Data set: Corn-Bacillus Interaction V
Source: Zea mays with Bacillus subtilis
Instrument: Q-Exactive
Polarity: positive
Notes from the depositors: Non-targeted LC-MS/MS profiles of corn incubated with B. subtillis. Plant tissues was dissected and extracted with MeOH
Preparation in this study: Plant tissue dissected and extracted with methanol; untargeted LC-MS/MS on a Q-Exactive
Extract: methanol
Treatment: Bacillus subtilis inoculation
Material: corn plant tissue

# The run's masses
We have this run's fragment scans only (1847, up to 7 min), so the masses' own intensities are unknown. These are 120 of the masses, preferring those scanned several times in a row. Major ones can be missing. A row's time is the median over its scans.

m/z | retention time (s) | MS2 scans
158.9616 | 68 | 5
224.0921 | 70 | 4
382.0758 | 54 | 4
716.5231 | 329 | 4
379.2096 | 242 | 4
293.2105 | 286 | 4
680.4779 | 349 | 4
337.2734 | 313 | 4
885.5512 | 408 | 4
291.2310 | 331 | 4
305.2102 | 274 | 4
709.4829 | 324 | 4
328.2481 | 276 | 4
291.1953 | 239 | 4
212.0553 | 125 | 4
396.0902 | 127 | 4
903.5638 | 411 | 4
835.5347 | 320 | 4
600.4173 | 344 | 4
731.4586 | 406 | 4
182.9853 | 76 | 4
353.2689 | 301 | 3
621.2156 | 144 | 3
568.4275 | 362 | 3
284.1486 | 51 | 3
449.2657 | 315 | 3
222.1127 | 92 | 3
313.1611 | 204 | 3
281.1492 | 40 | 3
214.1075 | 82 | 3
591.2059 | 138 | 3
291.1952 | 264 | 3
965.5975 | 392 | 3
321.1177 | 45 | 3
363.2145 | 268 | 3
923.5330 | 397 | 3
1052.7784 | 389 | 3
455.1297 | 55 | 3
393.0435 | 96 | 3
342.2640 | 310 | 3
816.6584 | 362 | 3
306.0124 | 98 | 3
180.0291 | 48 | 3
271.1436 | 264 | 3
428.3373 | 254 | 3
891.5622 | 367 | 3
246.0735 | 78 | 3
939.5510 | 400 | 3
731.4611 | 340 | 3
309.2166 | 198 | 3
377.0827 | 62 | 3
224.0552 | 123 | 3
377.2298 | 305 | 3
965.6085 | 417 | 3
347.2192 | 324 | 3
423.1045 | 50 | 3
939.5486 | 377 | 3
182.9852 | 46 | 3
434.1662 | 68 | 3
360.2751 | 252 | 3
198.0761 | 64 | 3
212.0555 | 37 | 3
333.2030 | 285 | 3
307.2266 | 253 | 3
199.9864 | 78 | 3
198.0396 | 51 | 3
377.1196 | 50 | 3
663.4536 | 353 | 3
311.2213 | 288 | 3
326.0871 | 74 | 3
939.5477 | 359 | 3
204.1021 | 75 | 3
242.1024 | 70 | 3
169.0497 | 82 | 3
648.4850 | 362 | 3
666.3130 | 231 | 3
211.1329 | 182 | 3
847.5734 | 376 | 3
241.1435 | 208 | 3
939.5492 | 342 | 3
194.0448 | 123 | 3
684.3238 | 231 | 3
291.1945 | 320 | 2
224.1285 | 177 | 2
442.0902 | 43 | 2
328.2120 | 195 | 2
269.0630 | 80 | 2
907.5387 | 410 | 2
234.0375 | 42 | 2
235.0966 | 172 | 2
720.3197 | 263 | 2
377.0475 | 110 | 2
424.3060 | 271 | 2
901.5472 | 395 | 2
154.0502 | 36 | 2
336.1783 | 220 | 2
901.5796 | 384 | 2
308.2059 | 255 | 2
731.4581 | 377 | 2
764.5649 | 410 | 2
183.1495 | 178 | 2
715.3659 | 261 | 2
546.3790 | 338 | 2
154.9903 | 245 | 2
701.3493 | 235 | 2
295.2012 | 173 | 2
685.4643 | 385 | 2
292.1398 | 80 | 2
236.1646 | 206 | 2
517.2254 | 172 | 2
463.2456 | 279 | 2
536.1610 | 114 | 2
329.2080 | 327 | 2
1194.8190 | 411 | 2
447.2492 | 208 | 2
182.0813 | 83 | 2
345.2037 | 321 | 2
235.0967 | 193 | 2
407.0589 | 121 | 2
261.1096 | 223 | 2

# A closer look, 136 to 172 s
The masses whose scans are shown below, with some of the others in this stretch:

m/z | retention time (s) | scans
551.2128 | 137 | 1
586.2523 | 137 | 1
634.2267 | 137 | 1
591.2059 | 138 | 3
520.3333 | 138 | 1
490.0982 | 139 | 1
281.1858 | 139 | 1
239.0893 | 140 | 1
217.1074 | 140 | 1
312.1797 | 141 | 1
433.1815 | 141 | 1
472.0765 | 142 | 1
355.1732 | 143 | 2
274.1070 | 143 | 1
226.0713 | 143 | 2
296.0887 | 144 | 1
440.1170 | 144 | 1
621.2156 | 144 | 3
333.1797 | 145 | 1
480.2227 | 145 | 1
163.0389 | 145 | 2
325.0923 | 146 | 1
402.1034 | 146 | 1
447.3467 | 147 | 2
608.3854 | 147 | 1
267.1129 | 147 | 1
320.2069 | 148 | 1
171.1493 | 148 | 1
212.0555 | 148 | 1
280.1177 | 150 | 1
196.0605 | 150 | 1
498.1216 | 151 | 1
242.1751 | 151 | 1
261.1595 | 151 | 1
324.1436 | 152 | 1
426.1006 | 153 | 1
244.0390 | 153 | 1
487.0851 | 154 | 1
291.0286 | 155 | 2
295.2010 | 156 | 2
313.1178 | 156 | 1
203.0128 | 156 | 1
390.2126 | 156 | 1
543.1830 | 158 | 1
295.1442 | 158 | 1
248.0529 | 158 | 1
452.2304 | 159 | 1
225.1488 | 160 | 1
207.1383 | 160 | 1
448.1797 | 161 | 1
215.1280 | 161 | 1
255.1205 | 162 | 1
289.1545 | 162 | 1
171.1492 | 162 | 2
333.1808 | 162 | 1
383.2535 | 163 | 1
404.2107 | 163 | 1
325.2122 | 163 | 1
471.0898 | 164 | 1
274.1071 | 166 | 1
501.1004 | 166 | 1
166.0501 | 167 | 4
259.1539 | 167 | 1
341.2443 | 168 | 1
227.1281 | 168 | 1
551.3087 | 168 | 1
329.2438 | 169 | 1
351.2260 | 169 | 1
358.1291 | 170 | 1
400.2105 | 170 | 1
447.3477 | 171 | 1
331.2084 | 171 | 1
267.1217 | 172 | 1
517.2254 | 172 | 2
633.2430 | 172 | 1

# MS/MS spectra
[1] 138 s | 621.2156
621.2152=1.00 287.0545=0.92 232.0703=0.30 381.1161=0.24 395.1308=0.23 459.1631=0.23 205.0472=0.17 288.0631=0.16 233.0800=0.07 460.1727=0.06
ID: [M+Na]+ of C28H38O14; a weak lead is COc1cc(C=CCO)cc(OC)c1OC(CO)C(O)c1cc(OC)c(OC2OC(CO)C(O)C(O)C2O)c(OC)c1 or something close to it.
Possible structures for C28H38O14 [M+Na]+ (probability): 7% COc1cc(C=CCO)cc(OC)c1OC(CO)C(O)c1cc(OC)c(OC2OC(CO)C(O)C(O)C2O)c(OC)c1 | 5% COc1cc(C(O)C(COC2OC(CO)C(O)C(O)C2O)Oc2c(OC)cc(CC=CO)cc2OC)cc(OC)c1O | 88% something else
Annotated peaks: 205.0472 = C9H10NaO4+ | 232.0703 = C11H13NaO4+• | 233.0800 = C13H13O4+ | 287.0545 = C15H11O6+ | 288.0631 = C15H12O6+• | 395.1308 = C17H24NaO9+ | 459.1631 = C22H28NaO9+ | 621.2152 = C28H38NaO14+ precursor

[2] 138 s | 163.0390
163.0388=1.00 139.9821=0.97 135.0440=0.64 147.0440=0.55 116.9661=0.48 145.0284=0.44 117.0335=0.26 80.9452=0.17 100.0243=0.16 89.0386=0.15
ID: Ion formula probably C9H7O3+.

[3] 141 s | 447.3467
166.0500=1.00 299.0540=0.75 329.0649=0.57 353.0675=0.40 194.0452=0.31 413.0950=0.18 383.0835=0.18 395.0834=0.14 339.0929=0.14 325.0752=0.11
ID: Ion formula probably C28H47O4+. This scan alone may not settle the call. Much of the strong signal is not assigned to this ion.

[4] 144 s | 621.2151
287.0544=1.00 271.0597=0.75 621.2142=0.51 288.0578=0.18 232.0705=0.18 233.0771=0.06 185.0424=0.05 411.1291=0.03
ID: [M+Na]+ of C28H38O14; a weak lead is COc1cc(C(O)C(COC2OC(CO)C(O)C(O)C2O)Oc2c(OC)cc(C=CCO)cc2OC)cc(OC)c1O or something close to it.
Possible structures for C28H38O14 [M+Na]+ (probability): 17% COc1cc(C(O)C(COC2OC(CO)C(O)C(O)C2O)Oc2c(OC)cc(C=CCO)cc2OC)cc(OC)c1O | 5% COc1cc(C(OC2OC(CO)C(O)C(O)C2O)C(CO)Oc2c(OC)cc(C=CCO)cc2OC)cc(OC)c1O | 4% COc1cc(C(O)C(COC2C(O)OC(CO)C(O)C2O)Oc2c(OC)cc(C=CCO)cc2OC)cc(OC)c1O | 74% something else
Annotated peaks: 185.0424 = C6H10NaO5+ | 232.0705 = C11H13NaO4+• | 233.0771 = C11H14NaO4+ | 271.0597 = C15H11O5+ | 621.2142 = C28H38NaO14+ precursor

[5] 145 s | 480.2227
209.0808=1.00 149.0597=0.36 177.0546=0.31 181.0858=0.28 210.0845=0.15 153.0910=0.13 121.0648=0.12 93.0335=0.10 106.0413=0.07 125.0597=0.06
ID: Ion C24H34NO9+, likely [M+NH4]+ of C24H30O9; structure open.
Annotated peaks: 93.0335 = C6H5O+ | 121.0648 = C8H9O+ | 125.0597 = C7H9O2+ | 149.0597 = C9H9O2+ | 153.0910 = C9H13O2+ | 177.0546 = C10H9O3+ | 181.0858 = C10H13O3+ | 209.0808 = C11H13O4+

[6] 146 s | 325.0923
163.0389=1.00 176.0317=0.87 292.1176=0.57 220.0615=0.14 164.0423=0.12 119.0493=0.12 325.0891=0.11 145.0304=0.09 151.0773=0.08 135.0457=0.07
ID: Ion C15H17O8+, likely [M+H]+ of C15H16O8; structure open.
Annotated peaks: 119.0493 = C8H7O+ | 163.0389 = C9H7O3+ | 325.0891 = C15H17O8+ precursor

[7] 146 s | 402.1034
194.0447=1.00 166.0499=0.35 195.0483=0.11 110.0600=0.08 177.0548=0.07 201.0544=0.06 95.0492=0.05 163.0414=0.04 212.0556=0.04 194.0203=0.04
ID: Ion C16H20NO11+, likely [M+H]+ of C16H19NO11; structure open.
Annotated peaks: 95.0492 = C6H7O+ | 110.0600 = C6H8NO+ | 166.0499 = C8H8NO3+ | 177.0548 = C10H9O3+ | 194.0447 = C9H8NO4+ | 201.0544 = C12H9O3+ | 212.0556 = C9H10NO5+

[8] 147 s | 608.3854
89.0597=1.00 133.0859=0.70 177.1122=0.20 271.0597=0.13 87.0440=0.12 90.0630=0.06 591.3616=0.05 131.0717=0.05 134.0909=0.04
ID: [M+NH4]+ of C26H54O14. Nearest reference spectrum HO-PEG13-OH, OCCOCCOCCOCCOCCOCCOCCOCCOCCOCCOCCOCCOCCO; the fit is partial, so an isomer is as likely.
Annotated peaks: 87.0440 = C4H7O2+ | 89.0597 = C4H9O2+ | 133.0859 = C6H13O3+ | 177.1122 = C8H17O4+

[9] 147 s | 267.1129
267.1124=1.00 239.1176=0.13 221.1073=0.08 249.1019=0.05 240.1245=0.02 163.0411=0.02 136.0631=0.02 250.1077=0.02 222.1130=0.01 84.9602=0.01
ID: Ion C16H15N2O2+, likely [M+H]+ of C16H14N2O2; structure open.
Annotated peaks: 136.0631 = C7H8N2O+• | 221.1073 = C15H13N2+ loss of CH2O2 | 239.1176 = C15H15N2O+ loss of CO | 249.1019 = C16H13N2O+ loss of H2O | 267.1124 = C16H15N2O2+ precursor

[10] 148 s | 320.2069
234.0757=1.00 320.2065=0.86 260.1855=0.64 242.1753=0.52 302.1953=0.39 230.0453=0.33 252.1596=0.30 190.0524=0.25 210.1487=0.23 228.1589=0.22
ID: Mass differences fit H2O to 302.1953, C2H4O2 to 260.1855. No formula scored well. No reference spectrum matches.

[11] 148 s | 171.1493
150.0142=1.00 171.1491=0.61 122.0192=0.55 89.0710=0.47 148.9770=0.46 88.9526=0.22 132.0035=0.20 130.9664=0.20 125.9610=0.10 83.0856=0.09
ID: Ion formula probably C9H19N2O+. This ion alone may not settle the call. Much of the strong signal is not assigned to this ion.

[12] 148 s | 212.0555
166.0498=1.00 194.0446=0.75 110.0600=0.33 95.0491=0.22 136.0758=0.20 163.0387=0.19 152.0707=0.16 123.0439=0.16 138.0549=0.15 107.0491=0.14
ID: [M+H]+ of C9H9NO5; best candidate, uncertain: DIMBOA, COc1ccc2c(c1)OC(O)C(=O)N2O. Likely class: Benzoxazines.
Possible structures for C9H9NO5 [M+H]+ (probability): 65% DIMBOA, COc1ccc2c(c1)OC(O)C(=O)N2O | 5% N-hydroxy-N-(2-hydroxy-4-methoxyphenyl)-2-oxoacetamide, COc1ccc(N(O)C(=O)C=O)c(O)c1 | 4% 4-hydroxy-7-methoxy-4-oxido-1,4-benzoxazin-4-ium-2-ol, COc1ccc2c(c1)OC(O)=C[N+]2([O-])O | 26% something else
Annotated peaks: 95.0491 = C6H7O+ | 107.0491 = C7H7O+ | 110.0600 = C6H8NO+ | 123.0439 = C7H7O2+ loss of C2H3NO3 | 138.0549 = C7H8NO2+ loss of C2H2O3 | 166.0498 = C8H8NO3+ loss of CH2O2 | 194.0446 = C9H8NO4+ loss of H2O

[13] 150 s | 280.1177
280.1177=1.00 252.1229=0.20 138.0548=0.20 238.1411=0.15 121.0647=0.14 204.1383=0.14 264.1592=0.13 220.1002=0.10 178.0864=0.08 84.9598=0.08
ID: Mass differences fit CO to 252.1229. No formula scored well. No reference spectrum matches.

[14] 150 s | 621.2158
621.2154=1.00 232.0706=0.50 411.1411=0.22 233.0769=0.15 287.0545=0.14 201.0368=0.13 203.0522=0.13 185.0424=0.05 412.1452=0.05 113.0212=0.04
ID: Ion C28H38NaO14+, likely [M+Na]+ of C28H38O14; structure open.
Possible structures for C28H38O14 [M+Na]+ (probability): 49% COc1cc(C(OC2OC(CO)C(O)C(O)C2O)C(CO)Oc2c(OC)cc(C=CCO)cc2OC)cc(OC)c1O | 10% COc1cc(C(O)C(COC2OC(CO)C(O)C(O)C2O)Oc2c(OC)cc(CC=CO)cc2OC)cc(OC)c1O | 4% COc1cc(C(O)C(COC2C(O)OC(CO)C(O)C2O)Oc2c(OC)cc(C=CCO)cc2OC)cc(OC)c1O | 37% something else
Annotated peaks: 113.0212 = C3H6NaO3+ | 185.0424 = C6H10NaO5+ | 201.0368 = C6H10NaO6+ | 203.0522 = C6H12NaO6+ | 232.0706 = C11H13NaO4+• | 233.0769 = C11H14NaO4+ | 287.0545 = C15H11O6+ | 411.1411 = C21H24NaO7+ | 621.2154 = C28H38NaO14+ precursor

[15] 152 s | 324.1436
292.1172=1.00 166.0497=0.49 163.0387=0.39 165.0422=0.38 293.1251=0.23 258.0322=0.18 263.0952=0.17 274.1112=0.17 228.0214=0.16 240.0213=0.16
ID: Ion C15H19N5NaO2+, likely [M+Na]+ of C15H19N5O2; structure open. Likely class: Indoles and derivatives. This ion alone may not settle the call.
Annotated peaks: 165.0422 = C9H6N2Na+ | 166.0497 = C9H7N2Na+• | 292.1172 = C14H15N5NaO+ loss of CH4O | 293.1251 = C14H16N5NaO+•

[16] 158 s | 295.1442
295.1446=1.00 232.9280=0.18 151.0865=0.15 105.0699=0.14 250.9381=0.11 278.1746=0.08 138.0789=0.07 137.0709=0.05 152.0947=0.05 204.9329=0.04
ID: Fragments with one fitting formula: 105.0699 C8H9+. No formula scored well. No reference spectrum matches.

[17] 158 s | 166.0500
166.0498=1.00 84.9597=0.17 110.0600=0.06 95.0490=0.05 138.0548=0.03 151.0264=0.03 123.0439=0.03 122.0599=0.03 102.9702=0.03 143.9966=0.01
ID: Probably not a sample metabolite as such: calcium adduct ion, CaC2H12N3O3+.

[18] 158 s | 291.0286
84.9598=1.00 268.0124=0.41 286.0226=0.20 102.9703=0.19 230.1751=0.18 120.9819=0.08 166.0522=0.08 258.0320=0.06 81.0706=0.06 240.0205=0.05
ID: Probably not a sample metabolite as such: calcium adduct ion, CaC11H11N2O5+.

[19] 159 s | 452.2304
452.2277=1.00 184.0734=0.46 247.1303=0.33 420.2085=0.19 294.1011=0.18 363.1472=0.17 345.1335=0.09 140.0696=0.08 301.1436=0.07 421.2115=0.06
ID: No formula scored well. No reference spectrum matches.

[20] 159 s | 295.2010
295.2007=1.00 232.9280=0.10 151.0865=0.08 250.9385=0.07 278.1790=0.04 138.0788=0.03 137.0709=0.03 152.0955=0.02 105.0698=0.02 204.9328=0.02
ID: Fragments with one fitting formula: 105.0698 C8H9+. No formula scored well. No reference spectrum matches.

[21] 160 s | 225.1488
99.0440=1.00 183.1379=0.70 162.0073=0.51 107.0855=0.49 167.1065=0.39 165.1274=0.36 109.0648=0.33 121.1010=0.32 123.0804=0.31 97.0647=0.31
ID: Ion C13H21O3+, likely [M+H]+ of C13H20O3; structure open.
Annotated peaks: 97.0647 = C6H9O+ | 99.0440 = C5H7O2+ | 107.0855 = C8H11+ | 109.0648 = C7H9O+ | 121.1010 = C9H13+ | 123.0804 = C8H11O+ | 165.1274 = C11H17O+ loss of C2H4O2 | 167.1065 = C10H15O2+ loss of C3H6O | 183.1379 = C11H19O2+ loss of C2H2O

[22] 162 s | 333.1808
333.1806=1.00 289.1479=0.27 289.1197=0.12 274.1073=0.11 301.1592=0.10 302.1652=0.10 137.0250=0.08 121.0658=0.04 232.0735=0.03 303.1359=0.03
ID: Ion formula probably C18H25N2O4+. This ion alone may not settle the call.

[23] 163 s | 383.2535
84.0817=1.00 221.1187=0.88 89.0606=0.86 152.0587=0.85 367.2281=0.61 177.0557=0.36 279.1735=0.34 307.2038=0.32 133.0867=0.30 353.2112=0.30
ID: Fragments with one fitting formula: 133.0867 C6H13O3+, 89.0606 C4H9O2+, 84.0817 C5H10N+. Often a marker: 133.0867 (polyethylene glycol unit), 89.0606 (polyethylene glycol unit), 84.0817 (lysine or pipecolate immonium); isomers are possible. Formula candidates: C20H35N2O5+ 0.09. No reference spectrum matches.

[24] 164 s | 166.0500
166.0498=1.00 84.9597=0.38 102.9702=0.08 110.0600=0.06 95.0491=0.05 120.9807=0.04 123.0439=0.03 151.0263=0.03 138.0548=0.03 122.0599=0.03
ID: Probably not a sample metabolite as such: calcium adduct ion, CaC2H12N3O3+.

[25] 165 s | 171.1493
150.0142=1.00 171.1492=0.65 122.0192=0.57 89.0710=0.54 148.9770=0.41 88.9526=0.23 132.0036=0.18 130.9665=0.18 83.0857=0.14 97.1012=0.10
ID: Ion formula probably C9H19N2O+. May be an in-source fragment. Much of the strong signal is not assigned to this ion.

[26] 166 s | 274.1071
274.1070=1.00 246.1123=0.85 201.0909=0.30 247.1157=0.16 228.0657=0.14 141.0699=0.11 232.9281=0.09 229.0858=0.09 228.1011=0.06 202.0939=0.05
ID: Composition C15H16NO4+; not identified further.
Annotated peaks: 141.0699 = C11H9+ | 201.0909 = C13H13O2+ loss of C2H3NO2 | 228.0657 = C13H10NO3+ loss of C2H6O | 228.1011 = C14H14NO2+ loss of CH2O2 | 229.0858 = C14H13O3+ loss of CH3NO | 246.1123 = C14H16NO3+ loss of CO | 274.1070 = C15H16NO4+ precursor

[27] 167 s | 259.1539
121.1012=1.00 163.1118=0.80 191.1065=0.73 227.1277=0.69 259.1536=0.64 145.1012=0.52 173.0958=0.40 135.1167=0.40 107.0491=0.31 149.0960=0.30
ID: Ion C13H23O5+, likely [M+H]+ of C13H22O5; structure open.
Annotated peaks: 107.0491 = C7H7O+ | 121.1012 = C9H13+ | 135.1167 = C10H15+ | 145.1012 = C11H13+ | 149.0960 = C10H13O+ | 163.1118 = C11H15O+ | 173.0958 = C12H13O+ | 191.1065 = C12H15O2+ | 227.1277 = C12H19O4+ loss of CH4O | 259.1536 = C13H23O5+ precursor

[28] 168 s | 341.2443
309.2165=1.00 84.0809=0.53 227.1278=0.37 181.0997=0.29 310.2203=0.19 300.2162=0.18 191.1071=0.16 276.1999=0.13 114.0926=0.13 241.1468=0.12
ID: Ion formula probably C18H33N2O4+. The call may need more than this one scan.
Annotated peaks: 84.0809 = C5H10N+ | 227.1278 = C12H19O4+ | 241.1468 = C16H19NO+• | 300.2162 = C16H30NO4+ loss of C2H3N | 309.2165 = C17H29N2O3+ loss of CH4O

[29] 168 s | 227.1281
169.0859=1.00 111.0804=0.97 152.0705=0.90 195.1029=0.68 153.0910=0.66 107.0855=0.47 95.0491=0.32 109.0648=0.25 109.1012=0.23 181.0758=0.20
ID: Ion C12H19O4+, likely [M+H]+ of C12H18O4; structure open. Likely class: Keto acids and derivatives.
Annotated peaks: 95.0491 = C6H7O+ | 107.0855 = C8H11+ | 109.0648 = C7H9O+ | 109.1012 = C8H13+ | 111.0804 = C7H11O+ | 153.0910 = C9H13O2+ loss of C3H6O2 | 169.0859 = C9H13O3+ loss of C3H6O

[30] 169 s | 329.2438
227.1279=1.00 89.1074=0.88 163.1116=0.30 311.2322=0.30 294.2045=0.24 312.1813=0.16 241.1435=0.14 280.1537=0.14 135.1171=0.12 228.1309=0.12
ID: Ion C17H33N2O4+, likely [M+H]+ of C17H32N2O4; structure open.
Annotated peaks: 89.1074 = C4H13N2+ | 135.1171 = C10H15+ | 163.1116 = C11H15O+ | 227.1279 = C12H19O4+ | 241.1435 = C13H21O4+ loss of C4H12N2 | 294.2045 = C17H28NO3+ loss of H2O + NH3 | 311.2322 = C17H31N2O3+ loss of H2O

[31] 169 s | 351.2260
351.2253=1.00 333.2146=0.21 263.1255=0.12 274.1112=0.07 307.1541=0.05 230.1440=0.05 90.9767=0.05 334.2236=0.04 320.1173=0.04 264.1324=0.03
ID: Comes out with scan 30, and the two masses fit one molecule, C17H32N2O4, as [M+H]+ there and [M+Na]+ here. That would make the ion C17H32N2NaO4+.
Annotated peaks: 263.1255 = C13H20NaO4+ loss of C4H12N2 | 333.2146 = C17H30N2NaO3+ loss of H2O | 351.2253 = C17H32N2NaO4+ precursor

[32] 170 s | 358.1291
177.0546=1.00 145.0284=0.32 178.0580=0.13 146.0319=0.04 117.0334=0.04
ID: Ion formula probably C19H20NO6+.
Annotated peaks: 145.0284 = C9H5O2+ | 177.0546 = C10H9O3+

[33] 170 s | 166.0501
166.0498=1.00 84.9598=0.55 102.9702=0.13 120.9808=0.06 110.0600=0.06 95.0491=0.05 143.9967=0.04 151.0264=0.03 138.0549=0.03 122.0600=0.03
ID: Probably not a sample metabolite as such: calcium adduct ion, CaC2H12N3O3+.

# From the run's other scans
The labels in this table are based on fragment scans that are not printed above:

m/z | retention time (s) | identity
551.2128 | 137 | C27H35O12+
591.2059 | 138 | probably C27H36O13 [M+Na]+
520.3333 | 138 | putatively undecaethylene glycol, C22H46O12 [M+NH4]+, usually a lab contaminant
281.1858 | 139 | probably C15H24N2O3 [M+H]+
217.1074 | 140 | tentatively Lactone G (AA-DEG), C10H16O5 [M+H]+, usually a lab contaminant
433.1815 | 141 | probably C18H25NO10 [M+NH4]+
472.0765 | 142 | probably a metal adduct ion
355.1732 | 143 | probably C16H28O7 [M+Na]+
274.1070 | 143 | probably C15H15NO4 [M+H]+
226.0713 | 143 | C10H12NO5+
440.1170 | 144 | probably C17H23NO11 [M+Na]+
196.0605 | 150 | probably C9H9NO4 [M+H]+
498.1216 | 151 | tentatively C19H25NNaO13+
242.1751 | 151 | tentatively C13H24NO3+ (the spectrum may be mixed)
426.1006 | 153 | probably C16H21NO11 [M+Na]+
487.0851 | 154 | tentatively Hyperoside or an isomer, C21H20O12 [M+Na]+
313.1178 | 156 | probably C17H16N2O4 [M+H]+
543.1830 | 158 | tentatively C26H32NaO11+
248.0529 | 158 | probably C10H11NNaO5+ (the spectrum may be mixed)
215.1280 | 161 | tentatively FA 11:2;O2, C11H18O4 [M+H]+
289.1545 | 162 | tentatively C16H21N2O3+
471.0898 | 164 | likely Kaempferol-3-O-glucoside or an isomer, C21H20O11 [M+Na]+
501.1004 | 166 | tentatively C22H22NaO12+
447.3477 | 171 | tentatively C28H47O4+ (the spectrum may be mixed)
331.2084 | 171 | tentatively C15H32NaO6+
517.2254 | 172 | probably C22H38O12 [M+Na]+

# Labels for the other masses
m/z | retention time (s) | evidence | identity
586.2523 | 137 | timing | probably [M+NH4]+ of the molecule that gives 591.2059 (C27H36O13)
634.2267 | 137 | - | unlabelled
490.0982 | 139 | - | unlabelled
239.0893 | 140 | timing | probably [M+Na]+ of the molecule that gives 217.1074 (tentatively Lactone G (AA-DEG)), usually a lab contaminant
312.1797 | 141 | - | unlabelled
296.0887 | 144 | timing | probably [M+Na]+ of the molecule that gives 274.1070 (C15H15NO4)
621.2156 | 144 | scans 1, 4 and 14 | tentatively COc1cc(C=CCO)cc(OC)c1OC(CO)C(O)c1cc(OC)c(OC2OC(CO)C(O)C(O)C2O)c(OC)c1 or an isomer, C28H38O14 [M+Na]+
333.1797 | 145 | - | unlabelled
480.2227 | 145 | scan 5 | probably C24H30O9 [M+NH4]+
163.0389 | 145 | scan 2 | tentatively C9H7O3+
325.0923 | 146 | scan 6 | probably C15H16O8 [M+H]+
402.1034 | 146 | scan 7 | probably C16H19NO11 [M+H]+
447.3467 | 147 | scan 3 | tentatively C28H47O4+ (the spectrum may be mixed)
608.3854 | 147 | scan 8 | tentatively HO-PEG13-OH or an isomer, C26H54O14 [M+NH4]+, usually a lab contaminant
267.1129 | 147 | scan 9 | probably C16H14N2O2 [M+H]+
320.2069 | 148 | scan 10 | unlabelled
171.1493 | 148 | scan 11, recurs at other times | tentatively C9H19N2O+ (the spectrum may be mixed) (perhaps background, or a peak's tail)
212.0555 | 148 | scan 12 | tentatively DIMBOA, C9H9NO5 [M+H]+
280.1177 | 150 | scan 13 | unlabelled
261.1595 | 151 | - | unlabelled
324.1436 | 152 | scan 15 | probably C15H19N5O2 [M+Na]+
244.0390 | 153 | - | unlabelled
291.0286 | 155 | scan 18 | probably a calcium adduct ion
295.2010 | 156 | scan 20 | unlabelled
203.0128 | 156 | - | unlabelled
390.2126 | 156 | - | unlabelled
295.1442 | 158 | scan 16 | unlabelled
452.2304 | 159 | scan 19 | unlabelled
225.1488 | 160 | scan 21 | probably C13H20O3 [M+H]+
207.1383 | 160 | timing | probably [M+H-H2O]+ of the molecule that gives 225.1488 (C13H20O3)
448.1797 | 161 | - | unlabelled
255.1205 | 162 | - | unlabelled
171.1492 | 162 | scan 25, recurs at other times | tentatively C9H19N2O+ (the spectrum may be mixed) (perhaps background, or a peak's tail)
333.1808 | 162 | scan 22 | tentatively C18H25N2O4+
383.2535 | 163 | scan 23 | unlabelled
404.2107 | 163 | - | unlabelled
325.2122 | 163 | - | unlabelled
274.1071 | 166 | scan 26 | C15H16NO4+
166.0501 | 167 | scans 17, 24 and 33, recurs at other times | probably a calcium adduct ion (perhaps background, or a peak's tail)
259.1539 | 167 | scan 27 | probably C13H22O5 [M+H]+
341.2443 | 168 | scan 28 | tentatively C18H33N2O4+
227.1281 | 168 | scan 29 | probably C12H18O4 [M+H]+
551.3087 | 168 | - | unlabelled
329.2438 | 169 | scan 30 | probably C17H32N2O4 [M+H]+
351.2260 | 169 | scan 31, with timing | probably [M+Na]+ of the molecule that gives 329.2438 (C17H32N2O4)
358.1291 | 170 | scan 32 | tentatively C19H20NO6+
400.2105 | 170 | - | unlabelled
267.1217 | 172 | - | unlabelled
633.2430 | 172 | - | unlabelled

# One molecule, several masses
- At 138 s, 2 masses probably come from one molecule, C27H36O13: 591.2059 [M+Na]+ and 586.2523 [M+NH4]+.
- At 140 s, 2 masses probably come from one molecule, tentatively Lactone G (AA-DEG) (C10H16O5), usually a lab contaminant: 217.1074 [M+H]+ and 239.0893 [M+Na]+.
- At 143 s, 2 masses probably come from one molecule, C15H15NO4: 274.1070 [M+H]+ and 296.0887 [M+Na]+.
- At 160 s, 2 masses probably come from one molecule, C13H20O3: 225.1488 [M+H]+ and 207.1383 [M+H-H2O]+.
- At 169 s, 2 masses probably come from one molecule, C17H32N2O4: 329.2438 [M+H]+ and 351.2260 [M+Na]+.